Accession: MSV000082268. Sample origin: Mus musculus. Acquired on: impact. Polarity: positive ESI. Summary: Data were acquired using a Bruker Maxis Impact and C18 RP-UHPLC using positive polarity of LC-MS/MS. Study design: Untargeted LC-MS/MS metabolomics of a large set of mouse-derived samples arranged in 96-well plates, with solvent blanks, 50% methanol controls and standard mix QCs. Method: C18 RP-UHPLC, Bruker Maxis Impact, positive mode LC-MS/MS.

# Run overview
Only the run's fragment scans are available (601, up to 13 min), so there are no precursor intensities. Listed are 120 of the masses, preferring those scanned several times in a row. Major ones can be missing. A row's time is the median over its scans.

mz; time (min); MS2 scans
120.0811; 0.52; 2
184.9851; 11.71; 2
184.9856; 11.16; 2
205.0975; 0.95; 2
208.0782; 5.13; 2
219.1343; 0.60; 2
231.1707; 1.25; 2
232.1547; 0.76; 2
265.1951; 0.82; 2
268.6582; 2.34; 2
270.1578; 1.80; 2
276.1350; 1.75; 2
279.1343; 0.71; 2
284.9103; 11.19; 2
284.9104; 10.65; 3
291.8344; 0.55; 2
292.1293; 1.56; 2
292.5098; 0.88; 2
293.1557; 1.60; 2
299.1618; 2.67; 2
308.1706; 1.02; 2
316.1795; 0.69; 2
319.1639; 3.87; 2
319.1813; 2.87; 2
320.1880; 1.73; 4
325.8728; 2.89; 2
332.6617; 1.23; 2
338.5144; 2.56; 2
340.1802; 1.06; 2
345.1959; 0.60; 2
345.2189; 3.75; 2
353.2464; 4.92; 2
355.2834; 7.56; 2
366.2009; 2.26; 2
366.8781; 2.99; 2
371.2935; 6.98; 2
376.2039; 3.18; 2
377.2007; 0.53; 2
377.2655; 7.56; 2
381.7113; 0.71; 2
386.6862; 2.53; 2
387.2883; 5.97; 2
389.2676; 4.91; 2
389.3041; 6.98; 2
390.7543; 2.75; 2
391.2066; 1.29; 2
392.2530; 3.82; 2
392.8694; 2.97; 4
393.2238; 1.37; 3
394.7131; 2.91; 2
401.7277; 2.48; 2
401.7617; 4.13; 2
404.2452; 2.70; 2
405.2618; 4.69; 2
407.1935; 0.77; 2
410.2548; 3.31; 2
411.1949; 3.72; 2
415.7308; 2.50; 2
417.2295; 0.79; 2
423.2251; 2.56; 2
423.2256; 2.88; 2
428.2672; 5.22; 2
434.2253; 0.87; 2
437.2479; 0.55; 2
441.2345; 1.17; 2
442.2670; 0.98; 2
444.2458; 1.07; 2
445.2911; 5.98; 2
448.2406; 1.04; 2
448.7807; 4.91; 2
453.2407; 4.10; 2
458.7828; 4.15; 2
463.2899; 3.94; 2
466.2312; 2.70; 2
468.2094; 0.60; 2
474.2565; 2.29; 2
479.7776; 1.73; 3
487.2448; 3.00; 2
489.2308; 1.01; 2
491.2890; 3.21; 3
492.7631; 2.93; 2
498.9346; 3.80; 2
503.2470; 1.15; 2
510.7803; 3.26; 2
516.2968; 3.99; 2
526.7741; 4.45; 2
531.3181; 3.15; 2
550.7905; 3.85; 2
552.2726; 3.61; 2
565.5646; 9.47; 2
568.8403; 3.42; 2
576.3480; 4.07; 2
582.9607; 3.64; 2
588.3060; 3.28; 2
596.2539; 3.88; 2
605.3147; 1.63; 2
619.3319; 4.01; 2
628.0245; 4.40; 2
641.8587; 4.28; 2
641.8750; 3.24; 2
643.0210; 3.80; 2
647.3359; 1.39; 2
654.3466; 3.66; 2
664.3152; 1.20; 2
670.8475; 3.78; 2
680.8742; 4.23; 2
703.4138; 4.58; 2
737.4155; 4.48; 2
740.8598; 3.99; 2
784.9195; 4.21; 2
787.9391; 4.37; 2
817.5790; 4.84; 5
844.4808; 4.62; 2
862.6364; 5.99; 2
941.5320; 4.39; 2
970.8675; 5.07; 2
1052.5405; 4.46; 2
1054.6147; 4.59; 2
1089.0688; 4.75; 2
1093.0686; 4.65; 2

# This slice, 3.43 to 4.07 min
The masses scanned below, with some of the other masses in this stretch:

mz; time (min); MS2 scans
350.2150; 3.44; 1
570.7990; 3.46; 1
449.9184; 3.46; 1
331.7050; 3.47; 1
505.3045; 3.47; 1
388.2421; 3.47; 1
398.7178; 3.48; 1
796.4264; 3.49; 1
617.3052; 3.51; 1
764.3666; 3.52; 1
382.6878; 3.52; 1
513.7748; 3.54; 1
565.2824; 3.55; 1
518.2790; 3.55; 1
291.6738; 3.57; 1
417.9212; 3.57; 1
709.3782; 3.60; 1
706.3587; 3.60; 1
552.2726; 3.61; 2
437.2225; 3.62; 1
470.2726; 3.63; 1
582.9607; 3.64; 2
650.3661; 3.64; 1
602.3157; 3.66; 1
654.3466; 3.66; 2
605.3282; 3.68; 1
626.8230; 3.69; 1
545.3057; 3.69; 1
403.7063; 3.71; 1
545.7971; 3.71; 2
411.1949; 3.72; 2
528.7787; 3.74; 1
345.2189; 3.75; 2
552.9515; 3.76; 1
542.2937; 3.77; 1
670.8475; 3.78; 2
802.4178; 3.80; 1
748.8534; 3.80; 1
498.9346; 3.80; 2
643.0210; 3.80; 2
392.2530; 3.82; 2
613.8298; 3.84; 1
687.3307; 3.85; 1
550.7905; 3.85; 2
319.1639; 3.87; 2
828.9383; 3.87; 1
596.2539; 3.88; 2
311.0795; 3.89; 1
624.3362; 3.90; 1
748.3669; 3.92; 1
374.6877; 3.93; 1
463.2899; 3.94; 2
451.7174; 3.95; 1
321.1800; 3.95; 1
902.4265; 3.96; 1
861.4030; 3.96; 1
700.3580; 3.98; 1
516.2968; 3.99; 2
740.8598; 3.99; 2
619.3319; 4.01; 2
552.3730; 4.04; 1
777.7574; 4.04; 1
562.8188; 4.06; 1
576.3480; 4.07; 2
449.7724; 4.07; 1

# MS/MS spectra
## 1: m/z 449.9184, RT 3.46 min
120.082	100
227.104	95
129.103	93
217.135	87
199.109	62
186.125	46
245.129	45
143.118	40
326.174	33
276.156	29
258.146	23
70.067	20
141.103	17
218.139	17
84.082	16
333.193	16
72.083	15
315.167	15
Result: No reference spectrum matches. Formula: undetermined. Fragments with one fitting formula: 143.118 C7H15N2O+.

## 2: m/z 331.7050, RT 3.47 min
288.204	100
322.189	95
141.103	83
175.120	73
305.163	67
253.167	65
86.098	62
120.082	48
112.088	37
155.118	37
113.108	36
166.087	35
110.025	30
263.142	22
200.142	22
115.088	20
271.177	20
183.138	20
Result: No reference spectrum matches. Formula: undetermined.

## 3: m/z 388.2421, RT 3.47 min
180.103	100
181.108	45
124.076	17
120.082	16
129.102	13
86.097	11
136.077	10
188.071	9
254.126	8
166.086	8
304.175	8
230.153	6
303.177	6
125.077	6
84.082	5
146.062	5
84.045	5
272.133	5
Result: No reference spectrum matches. Formula: undetermined. Fragments with one fitting formula: 166.086 C9H12NO2+, 129.102 C6H13N2O+.

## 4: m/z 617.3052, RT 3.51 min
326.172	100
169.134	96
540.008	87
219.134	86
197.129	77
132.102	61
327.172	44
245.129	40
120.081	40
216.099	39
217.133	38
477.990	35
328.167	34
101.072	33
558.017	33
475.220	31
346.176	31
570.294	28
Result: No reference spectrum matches. Formula: undetermined. Fragments with one fitting formula: 132.102 C6H14NO2+, 120.081 C8H10N+. Possible markers: 120.081 (phenylalanine immonium).

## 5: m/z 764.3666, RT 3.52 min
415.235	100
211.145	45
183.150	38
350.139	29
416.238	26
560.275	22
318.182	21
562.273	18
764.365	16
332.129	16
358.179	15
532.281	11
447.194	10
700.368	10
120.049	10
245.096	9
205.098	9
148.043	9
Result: Best ion formula, uncertain: C35H54N7O10S+.
Peak assignments:
  764.365: C35H54N7O10S+ precursor
  447.194: C23H31N2O5S+
  205.098: C11H13N2O2+
Chance of each structure for C35H53N7O10S [M+H]+:
  CC(C)CC(NC(=O)C1CCCN1C(=O)C(CCS(C)=O)NC(=O)C(NC(=O)C(N)C(C)O)C(C)O)C(=O)NC(Cc1c[nH]c2ccccc12)C(=O)O (in silico) (11%)
  CCC(C)C(NC(=O)C1CCCN1C(=O)C(CCS(C)=O)NC(=O)C(NC(=O)C(N)C(C)O)C(C)O)C(=O)NC(Cc1c[nH]c2ccccc12)C(=O)O (in silico) (4%)
  something else (85%)

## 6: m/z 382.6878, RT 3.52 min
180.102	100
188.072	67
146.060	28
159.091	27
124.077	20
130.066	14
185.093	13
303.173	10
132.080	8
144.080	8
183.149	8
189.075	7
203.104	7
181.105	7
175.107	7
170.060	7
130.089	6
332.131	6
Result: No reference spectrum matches. Formula: undetermined. Fragments with one fitting formula: 159.091 C10H11N2+, 144.080 C10H10N+, 132.080 C9H10N+. Possible markers: 159.091 (tryptophan immonium).

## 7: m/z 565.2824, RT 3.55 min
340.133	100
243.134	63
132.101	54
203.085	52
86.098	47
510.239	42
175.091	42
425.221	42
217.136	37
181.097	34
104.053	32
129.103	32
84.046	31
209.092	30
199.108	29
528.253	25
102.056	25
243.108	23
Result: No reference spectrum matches. Formula: undetermined.

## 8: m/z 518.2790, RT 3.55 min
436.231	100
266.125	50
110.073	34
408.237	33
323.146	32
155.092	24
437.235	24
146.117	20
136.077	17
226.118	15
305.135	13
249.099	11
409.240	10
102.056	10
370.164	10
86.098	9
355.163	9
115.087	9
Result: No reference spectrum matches. Formula: undetermined. Fragments with one fitting formula: 155.092 C6H11N4O+, 146.117 C7H16NO2+, 115.087 C5H11N2O+.

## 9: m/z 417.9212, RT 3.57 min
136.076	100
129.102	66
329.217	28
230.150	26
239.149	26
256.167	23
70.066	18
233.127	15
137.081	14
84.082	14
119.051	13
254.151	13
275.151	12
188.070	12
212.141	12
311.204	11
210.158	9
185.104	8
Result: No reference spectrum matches. Formula: undetermined. Fragments with one fitting formula: 136.076 C8H10NO+, 129.102 C6H13N2O+. Possible markers: 136.076 (tyrosine immonium).

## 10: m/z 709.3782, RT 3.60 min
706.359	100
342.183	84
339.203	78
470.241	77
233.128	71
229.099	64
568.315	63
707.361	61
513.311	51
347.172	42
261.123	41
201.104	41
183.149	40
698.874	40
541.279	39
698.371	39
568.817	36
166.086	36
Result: Best formula C40H49FN8OS as [M+H]+; not identified further.
Peak assignments:
  541.279: C33H38FN4S+
  342.183: C17H21FN7+
  339.203: C17H23N8+
  183.149: C10H19N2O+

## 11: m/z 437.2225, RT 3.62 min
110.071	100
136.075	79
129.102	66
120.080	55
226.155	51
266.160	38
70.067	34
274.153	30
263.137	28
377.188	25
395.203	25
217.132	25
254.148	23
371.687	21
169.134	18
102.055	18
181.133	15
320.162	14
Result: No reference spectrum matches. Formula: undetermined. Fragments with one fitting formula: 129.102 C6H13N2O+, 120.080 C8H10N+, 110.071 C5H8N3+, 102.055 C4H8NO2+. Possible markers: 120.080 (phenylalanine immonium), 110.071 (histidine immonium).

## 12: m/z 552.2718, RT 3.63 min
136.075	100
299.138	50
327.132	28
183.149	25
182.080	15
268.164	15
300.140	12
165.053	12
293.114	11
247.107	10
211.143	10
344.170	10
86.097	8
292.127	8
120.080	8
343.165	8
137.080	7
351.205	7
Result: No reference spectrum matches. Candidate ion formulas, none certain: C27H42N3O7S+ 0.20. Fragments with one fitting formula: 120.080 C8H10N+.

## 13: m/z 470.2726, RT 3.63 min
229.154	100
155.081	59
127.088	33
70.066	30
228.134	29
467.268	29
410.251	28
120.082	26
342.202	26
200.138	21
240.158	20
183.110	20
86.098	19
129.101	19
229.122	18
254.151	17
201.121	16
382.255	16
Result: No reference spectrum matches. Formula: undetermined. Mass differences fit C2H4O2 to 410.251. Fragments with one fitting formula: 155.081 C7H11N2O2+.

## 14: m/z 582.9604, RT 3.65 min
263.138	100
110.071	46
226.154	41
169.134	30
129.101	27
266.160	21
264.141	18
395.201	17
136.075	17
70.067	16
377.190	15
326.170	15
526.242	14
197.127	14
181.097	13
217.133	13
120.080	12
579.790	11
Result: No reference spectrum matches. Formula: undetermined. Fragments with one fitting formula: 169.134 C9H17N2O+, 136.075 C8H10NO+, 120.080 C8H10N+, 110.071 C5H8N3+. Possible markers: 136.075 (tyrosine immonium), 110.071 (histidine immonium).

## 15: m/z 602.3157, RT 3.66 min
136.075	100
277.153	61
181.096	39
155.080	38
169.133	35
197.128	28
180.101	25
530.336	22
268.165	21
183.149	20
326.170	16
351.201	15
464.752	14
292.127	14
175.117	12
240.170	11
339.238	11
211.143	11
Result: C30H44N5O8+; most likely C30H43N5O8 as [M+H]+. No structure assigned. This scan alone may not settle the call.
Peak assignments:
  326.170: C15H24N3O5+
  292.127: C14H18N3O4+
  268.165: C13H22N3O3+
  240.170: C12H22N3O2+
  211.143: C11H19N2O2+
  197.128: C10H17N2O2+
  183.149: C10H19N2O+
  181.096: C9H13N2O2+
  180.101: C10H14NO2+
  169.133: C9H17N2O+
  136.075: C8H10NO+
Chance of each structure for C30H43N5O8 [M+H]+:
  COC(=O)C(Cc1ccccc1)NC(=O)C1CCCN1C(=O)C(CCC(=O)O)NC(=O)C(NC(=O)C1CCCN1)C(C)C (in silico) (18%)
  something else (82%)

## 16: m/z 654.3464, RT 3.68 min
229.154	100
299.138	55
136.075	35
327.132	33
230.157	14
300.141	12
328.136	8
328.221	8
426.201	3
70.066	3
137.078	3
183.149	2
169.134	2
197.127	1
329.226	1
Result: C34H48N5O8+; most likely C34H47N5O8 as [M+H]+. No structure assigned. Likely class: Carboxylic acids and derivatives. This scan alone may not settle the call.
Peak assignments:
  328.221: C16H30N3O4+
  327.132: C18H19N2O4+
  299.138: C17H19N2O3+
  229.154: C11H21N2O3+
  136.075: C8H10NO+
Chance of each structure for C34H47N5O8 [M+H]+:
  CC(C)CC(NC(=O)C1CCCN1C(=O)C(NC(=O)C(Cc1ccc(O)cc1)NC(=O)C(N)Cc1ccc(O)cc1)C(C)C)C(=O)O (16%)
  CCC(C)C(NC(=O)C1CCCN1C(=O)C(NC(=O)C(Cc1ccc(O)cc1)NC(=O)C(N)Cc1ccc(O)cc1)C(C)C)C(=O)O (in silico) (3%)
  something else (81%)

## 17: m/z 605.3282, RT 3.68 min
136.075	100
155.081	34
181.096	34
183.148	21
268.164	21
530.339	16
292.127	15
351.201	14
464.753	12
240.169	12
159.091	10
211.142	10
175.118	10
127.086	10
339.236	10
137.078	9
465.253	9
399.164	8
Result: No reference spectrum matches. Formula: undetermined. Fragments with one fitting formula: 159.091 C10H11N2+, 155.081 C7H11N2O2+, 136.075 C8H10NO+, 127.086 C6H11N2O+. Possible markers: 136.075 (tyrosine immonium).

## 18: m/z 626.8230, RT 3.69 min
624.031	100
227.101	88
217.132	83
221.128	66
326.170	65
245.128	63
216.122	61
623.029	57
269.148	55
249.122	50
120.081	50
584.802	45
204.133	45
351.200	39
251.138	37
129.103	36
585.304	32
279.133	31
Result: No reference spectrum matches. Formula: undetermined. Fragments with one fitting formula: 129.103 C6H13N2O+, 120.081 C8H10N+. Possible markers: 120.081 (phenylalanine immonium).

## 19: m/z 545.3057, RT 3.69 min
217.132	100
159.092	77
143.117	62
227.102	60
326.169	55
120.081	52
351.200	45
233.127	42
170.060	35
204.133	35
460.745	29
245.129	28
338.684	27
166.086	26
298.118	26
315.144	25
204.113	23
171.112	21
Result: C27H41N6O6+; most likely C27H40N6O6 as [M+H]+. No structure assigned. This scan alone may not settle the call.
Peak assignments:
  315.144: C16H19N4O3+
  298.118: C16H16N3O3+
  245.129: C14H17N2O2+
  233.127: C13H17N2O2+
  227.102: C10H15N2O4+
  217.132: C13H17N2O+
  204.113: C11H14N3O+
  171.112: C8H15N2O2+
  170.060: C11H8NO+
  166.086: C9H12NO2+
  159.092: C10H11N2+
  143.117: C7H15N2O+
  120.081: C8H10N+
Chance of each structure for C27H40N6O6 [M+H]+:
  CC(C)CC(NC(=O)C(NC(=O)C(CCC(N)=O)NC(=O)C(N)Cc1c[nH]c2ccccc12)C(C)C)C(=O)O (in silico) (9%)
  CCC(C)C(NC(=O)C(NC(=O)C(CCC(N)=O)NC(=O)C(N)Cc1c[nH]c2ccccc12)C(C)C)C(=O)O (in silico) (5%)
  something else (86%)

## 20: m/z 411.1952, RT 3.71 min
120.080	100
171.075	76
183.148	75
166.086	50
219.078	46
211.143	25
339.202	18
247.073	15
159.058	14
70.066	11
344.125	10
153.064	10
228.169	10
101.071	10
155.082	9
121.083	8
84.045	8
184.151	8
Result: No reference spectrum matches. Formula: undetermined. Fragments with one fitting formula: 171.075 C7H11N2O3+, 120.080 C8H10N+, 101.071 C4H9N2O+. Possible markers: 120.080 (phenylalanine immonium).

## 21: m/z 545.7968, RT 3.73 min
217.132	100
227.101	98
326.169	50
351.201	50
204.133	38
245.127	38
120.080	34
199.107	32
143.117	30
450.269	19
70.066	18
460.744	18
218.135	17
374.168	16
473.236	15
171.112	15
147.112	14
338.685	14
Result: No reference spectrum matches. Formula: undetermined. Fragments with one fitting formula: 171.112 C8H15N2O2+, 120.080 C8H10N+. Possible markers: 120.080 (phenylalanine immonium).

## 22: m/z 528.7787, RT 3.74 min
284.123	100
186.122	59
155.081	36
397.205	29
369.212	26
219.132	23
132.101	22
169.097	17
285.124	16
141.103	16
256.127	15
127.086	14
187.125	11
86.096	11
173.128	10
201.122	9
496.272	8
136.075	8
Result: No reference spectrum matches. Formula: undetermined. Fragments with one fitting formula: 169.097 C8H13N2O2+, 136.075 C8H10NO+, 86.096 C5H12N+.

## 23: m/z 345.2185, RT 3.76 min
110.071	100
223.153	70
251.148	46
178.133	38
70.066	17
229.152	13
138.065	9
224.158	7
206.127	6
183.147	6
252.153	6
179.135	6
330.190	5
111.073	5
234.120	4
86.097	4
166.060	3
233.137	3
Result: Probably not a sample metabolite as such: magnesium adduct ion, MgC13H34N2O5Na+.

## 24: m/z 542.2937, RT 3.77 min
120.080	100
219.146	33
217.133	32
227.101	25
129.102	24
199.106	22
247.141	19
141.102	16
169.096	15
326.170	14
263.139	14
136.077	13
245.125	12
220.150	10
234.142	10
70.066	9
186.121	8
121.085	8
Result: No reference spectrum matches. Formula: undetermined. Fragments with one fitting formula: 141.102 C7H13N2O+, 129.102 C6H13N2O+, 120.080 C8H10N+. Possible markers: 120.080 (phenylalanine immonium).

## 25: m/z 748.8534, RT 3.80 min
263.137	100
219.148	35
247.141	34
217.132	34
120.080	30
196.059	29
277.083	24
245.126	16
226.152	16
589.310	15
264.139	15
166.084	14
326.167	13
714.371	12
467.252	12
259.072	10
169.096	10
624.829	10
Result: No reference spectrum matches. Formula: undetermined. Fragments with one fitting formula: 120.080 C8H10N+. Possible markers: 120.080 (phenylalanine immonium).

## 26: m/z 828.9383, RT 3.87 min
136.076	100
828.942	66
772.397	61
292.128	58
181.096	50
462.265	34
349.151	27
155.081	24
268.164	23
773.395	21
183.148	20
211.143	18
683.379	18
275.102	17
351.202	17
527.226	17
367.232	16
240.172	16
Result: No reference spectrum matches. Formula: undetermined. Fragments with one fitting formula: 155.081 C7H11N2O2+, 136.076 C8H10NO+. Possible markers: 136.076 (tyrosine immonium).

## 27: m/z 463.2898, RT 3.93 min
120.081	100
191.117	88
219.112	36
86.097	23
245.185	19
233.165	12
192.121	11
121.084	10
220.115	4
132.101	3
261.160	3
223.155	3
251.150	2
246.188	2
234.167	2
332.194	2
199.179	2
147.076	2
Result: C24H39N4O5+; most likely C24H38N4O5 as [M+H]+. No structure assigned. Likely class: Polypeptides.
Peak assignments:
  245.185: C12H25N2O3+
  233.165: C14H21N2O+
  219.112: C12H15N2O2+
  191.117: C11H15N2O+
  120.081: C8H10N+
  86.097: C5H12N+
Chance of each structure for C24H38N4O5 [M+H]+:
  CC(C)CC(NC(=O)C(CC(C)C)NC(=O)C(Cc1ccccc1)NC(=O)C(C)N)C(=O)O (in silico) (9%)
  CCC(C)C(NC(=O)C(CC(C)C)NC(=O)C(Cc1ccccc1)NC(=O)C(C)N)C(=O)O (in silico) (3%)
  something else (88%)

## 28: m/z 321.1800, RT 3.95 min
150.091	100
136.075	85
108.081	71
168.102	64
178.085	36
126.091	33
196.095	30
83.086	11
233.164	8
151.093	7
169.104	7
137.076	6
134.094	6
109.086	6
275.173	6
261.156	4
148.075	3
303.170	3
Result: C17H25N2O4+; most likely C17H24N2O4 as [M+H]+. No structure assigned.
Peak assignments:
  233.164: C14H21N2O+ (loss of C3H4O3)
  178.085: C10H12NO2+
  168.102: C9H14NO2+
  150.091: C9H12NO+
  136.075: C8H10NO+
  126.091: C7H12NO+
  108.081: C7H10N+
  83.086: C6H11+

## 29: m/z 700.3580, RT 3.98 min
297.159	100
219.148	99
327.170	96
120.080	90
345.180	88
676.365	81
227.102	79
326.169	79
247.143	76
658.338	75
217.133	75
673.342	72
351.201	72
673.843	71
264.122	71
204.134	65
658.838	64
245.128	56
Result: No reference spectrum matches. Formula: undetermined. Fragments with one fitting formula: 120.080 C8H10N+. Possible markers: 120.080 (phenylalanine immonium).

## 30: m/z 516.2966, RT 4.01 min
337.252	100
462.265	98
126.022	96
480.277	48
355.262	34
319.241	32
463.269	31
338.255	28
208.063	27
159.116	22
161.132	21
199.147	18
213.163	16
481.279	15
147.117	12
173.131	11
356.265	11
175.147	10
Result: Level 2: taurohyocholic acid | C26H45NO7S | [M+H]+ | CC(CCC(=O)NCCS(=O)(=O)O)C1CCC2C3C(O)C(O)C4CC(O)CCC4(C)C3CCC12C. Belongs to Lipids and lipid-like molecules > Steroids and steroid derivatives.
Peak assignments:
  480.277: C26H42NO5S+ (loss of 2 H2O)
  462.265: C26H40NO4S+ (loss of 3 H2O)
  355.262: C24H35O2+
  337.252: C24H33O+
  319.241: C24H31+
  213.163: C16H21+
  208.063: C7H14NO4S+
  199.147: C15H19+
  175.147: C13H19+
  173.131: C13H17+
  161.132: C12H17+
  159.116: C12H15+
  147.117: C11H15+
  126.022: C2H8NO3S+

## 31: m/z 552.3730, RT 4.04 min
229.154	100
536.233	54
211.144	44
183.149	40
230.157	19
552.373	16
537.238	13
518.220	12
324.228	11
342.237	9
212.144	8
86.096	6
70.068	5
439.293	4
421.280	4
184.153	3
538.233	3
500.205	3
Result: C28H50N5O6+; most likely C28H49N5O6 as [M+H]+. No structure assigned.
Peak assignments:
  552.373: C28H50N5O6+ precursor
  342.237: C17H32N3O4+
  324.228: C17H30N3O3+
  229.154: C11H21N2O3+
  211.144: C11H19N2O2+
  183.149: C10H19N2O+
  86.096: C5H12N+
Chance of each structure for C28H49N5O6 [M+H]+:
  CC(C)CC(N)C(=O)N1CCCC1C(=O)NC(CC(C)C)C(=O)N1CCCC1C(=O)NC(CC(C)C)C(=O)O (17%)
  CCC(C)C(N)C(=O)N1CCCC1C(=O)NC(C(=O)N1CCCC1C(=O)NC(C(=O)O)C(C)CC)C(C)CC (in silico) (16%)
  something else (67%)

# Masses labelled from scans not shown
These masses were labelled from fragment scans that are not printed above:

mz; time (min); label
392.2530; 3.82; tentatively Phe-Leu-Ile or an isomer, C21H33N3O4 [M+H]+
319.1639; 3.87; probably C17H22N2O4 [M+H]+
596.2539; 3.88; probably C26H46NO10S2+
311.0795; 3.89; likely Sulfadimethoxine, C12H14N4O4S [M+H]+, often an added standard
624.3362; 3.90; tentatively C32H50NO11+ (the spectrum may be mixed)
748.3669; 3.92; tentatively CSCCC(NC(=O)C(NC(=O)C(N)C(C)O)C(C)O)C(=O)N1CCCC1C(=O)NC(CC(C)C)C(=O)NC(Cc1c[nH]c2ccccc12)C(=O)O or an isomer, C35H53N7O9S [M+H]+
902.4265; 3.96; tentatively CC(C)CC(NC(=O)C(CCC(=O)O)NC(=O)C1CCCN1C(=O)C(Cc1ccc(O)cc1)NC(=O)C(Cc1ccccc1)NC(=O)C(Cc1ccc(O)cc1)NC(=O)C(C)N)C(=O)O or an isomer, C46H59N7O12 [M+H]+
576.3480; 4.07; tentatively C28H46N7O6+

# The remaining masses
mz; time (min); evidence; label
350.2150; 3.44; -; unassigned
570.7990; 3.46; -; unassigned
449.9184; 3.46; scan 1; unassigned
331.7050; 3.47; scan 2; unassigned
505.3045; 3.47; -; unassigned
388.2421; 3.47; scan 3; unassigned
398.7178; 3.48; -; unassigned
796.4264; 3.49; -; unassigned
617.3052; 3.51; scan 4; unassigned
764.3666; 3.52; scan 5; tentatively C35H54N7O10S+
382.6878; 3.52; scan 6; unassigned
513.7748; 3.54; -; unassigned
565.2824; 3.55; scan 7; unassigned
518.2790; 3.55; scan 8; unassigned
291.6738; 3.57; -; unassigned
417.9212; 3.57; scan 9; unassigned
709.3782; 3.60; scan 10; probably C40H49FN8OS [M+H]+
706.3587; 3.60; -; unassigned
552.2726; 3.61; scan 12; unassigned
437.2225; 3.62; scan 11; unassigned
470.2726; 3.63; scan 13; unassigned
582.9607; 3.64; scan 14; unassigned
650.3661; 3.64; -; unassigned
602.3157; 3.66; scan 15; probably C30H43N5O8 [M+H]+
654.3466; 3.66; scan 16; probably C34H47N5O8 [M+H]+
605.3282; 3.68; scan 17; unassigned
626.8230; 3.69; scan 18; unassigned
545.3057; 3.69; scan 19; probably C27H40N6O6 [M+H]+
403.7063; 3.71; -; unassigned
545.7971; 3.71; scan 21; unassigned
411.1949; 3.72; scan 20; unassigned
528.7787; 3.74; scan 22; unassigned
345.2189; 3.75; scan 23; probably a magnesium adduct ion
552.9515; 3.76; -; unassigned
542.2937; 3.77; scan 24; unassigned
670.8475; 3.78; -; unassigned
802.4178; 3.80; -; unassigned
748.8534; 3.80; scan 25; unassigned
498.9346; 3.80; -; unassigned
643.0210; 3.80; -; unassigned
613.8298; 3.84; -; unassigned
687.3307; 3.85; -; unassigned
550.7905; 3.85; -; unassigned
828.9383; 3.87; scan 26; unassigned
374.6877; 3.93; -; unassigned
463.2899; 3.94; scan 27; probably C24H38N4O5 [M+H]+
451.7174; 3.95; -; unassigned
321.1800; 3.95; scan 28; probably C17H24N2O4 [M+H]+
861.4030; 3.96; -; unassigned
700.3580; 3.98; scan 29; unassigned
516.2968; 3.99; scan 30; putatively taurohyocholic acid, C26H45NO7S [M+H]+
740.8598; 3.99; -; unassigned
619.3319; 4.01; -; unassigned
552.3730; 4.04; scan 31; probably C28H49N5O6 [M+H]+
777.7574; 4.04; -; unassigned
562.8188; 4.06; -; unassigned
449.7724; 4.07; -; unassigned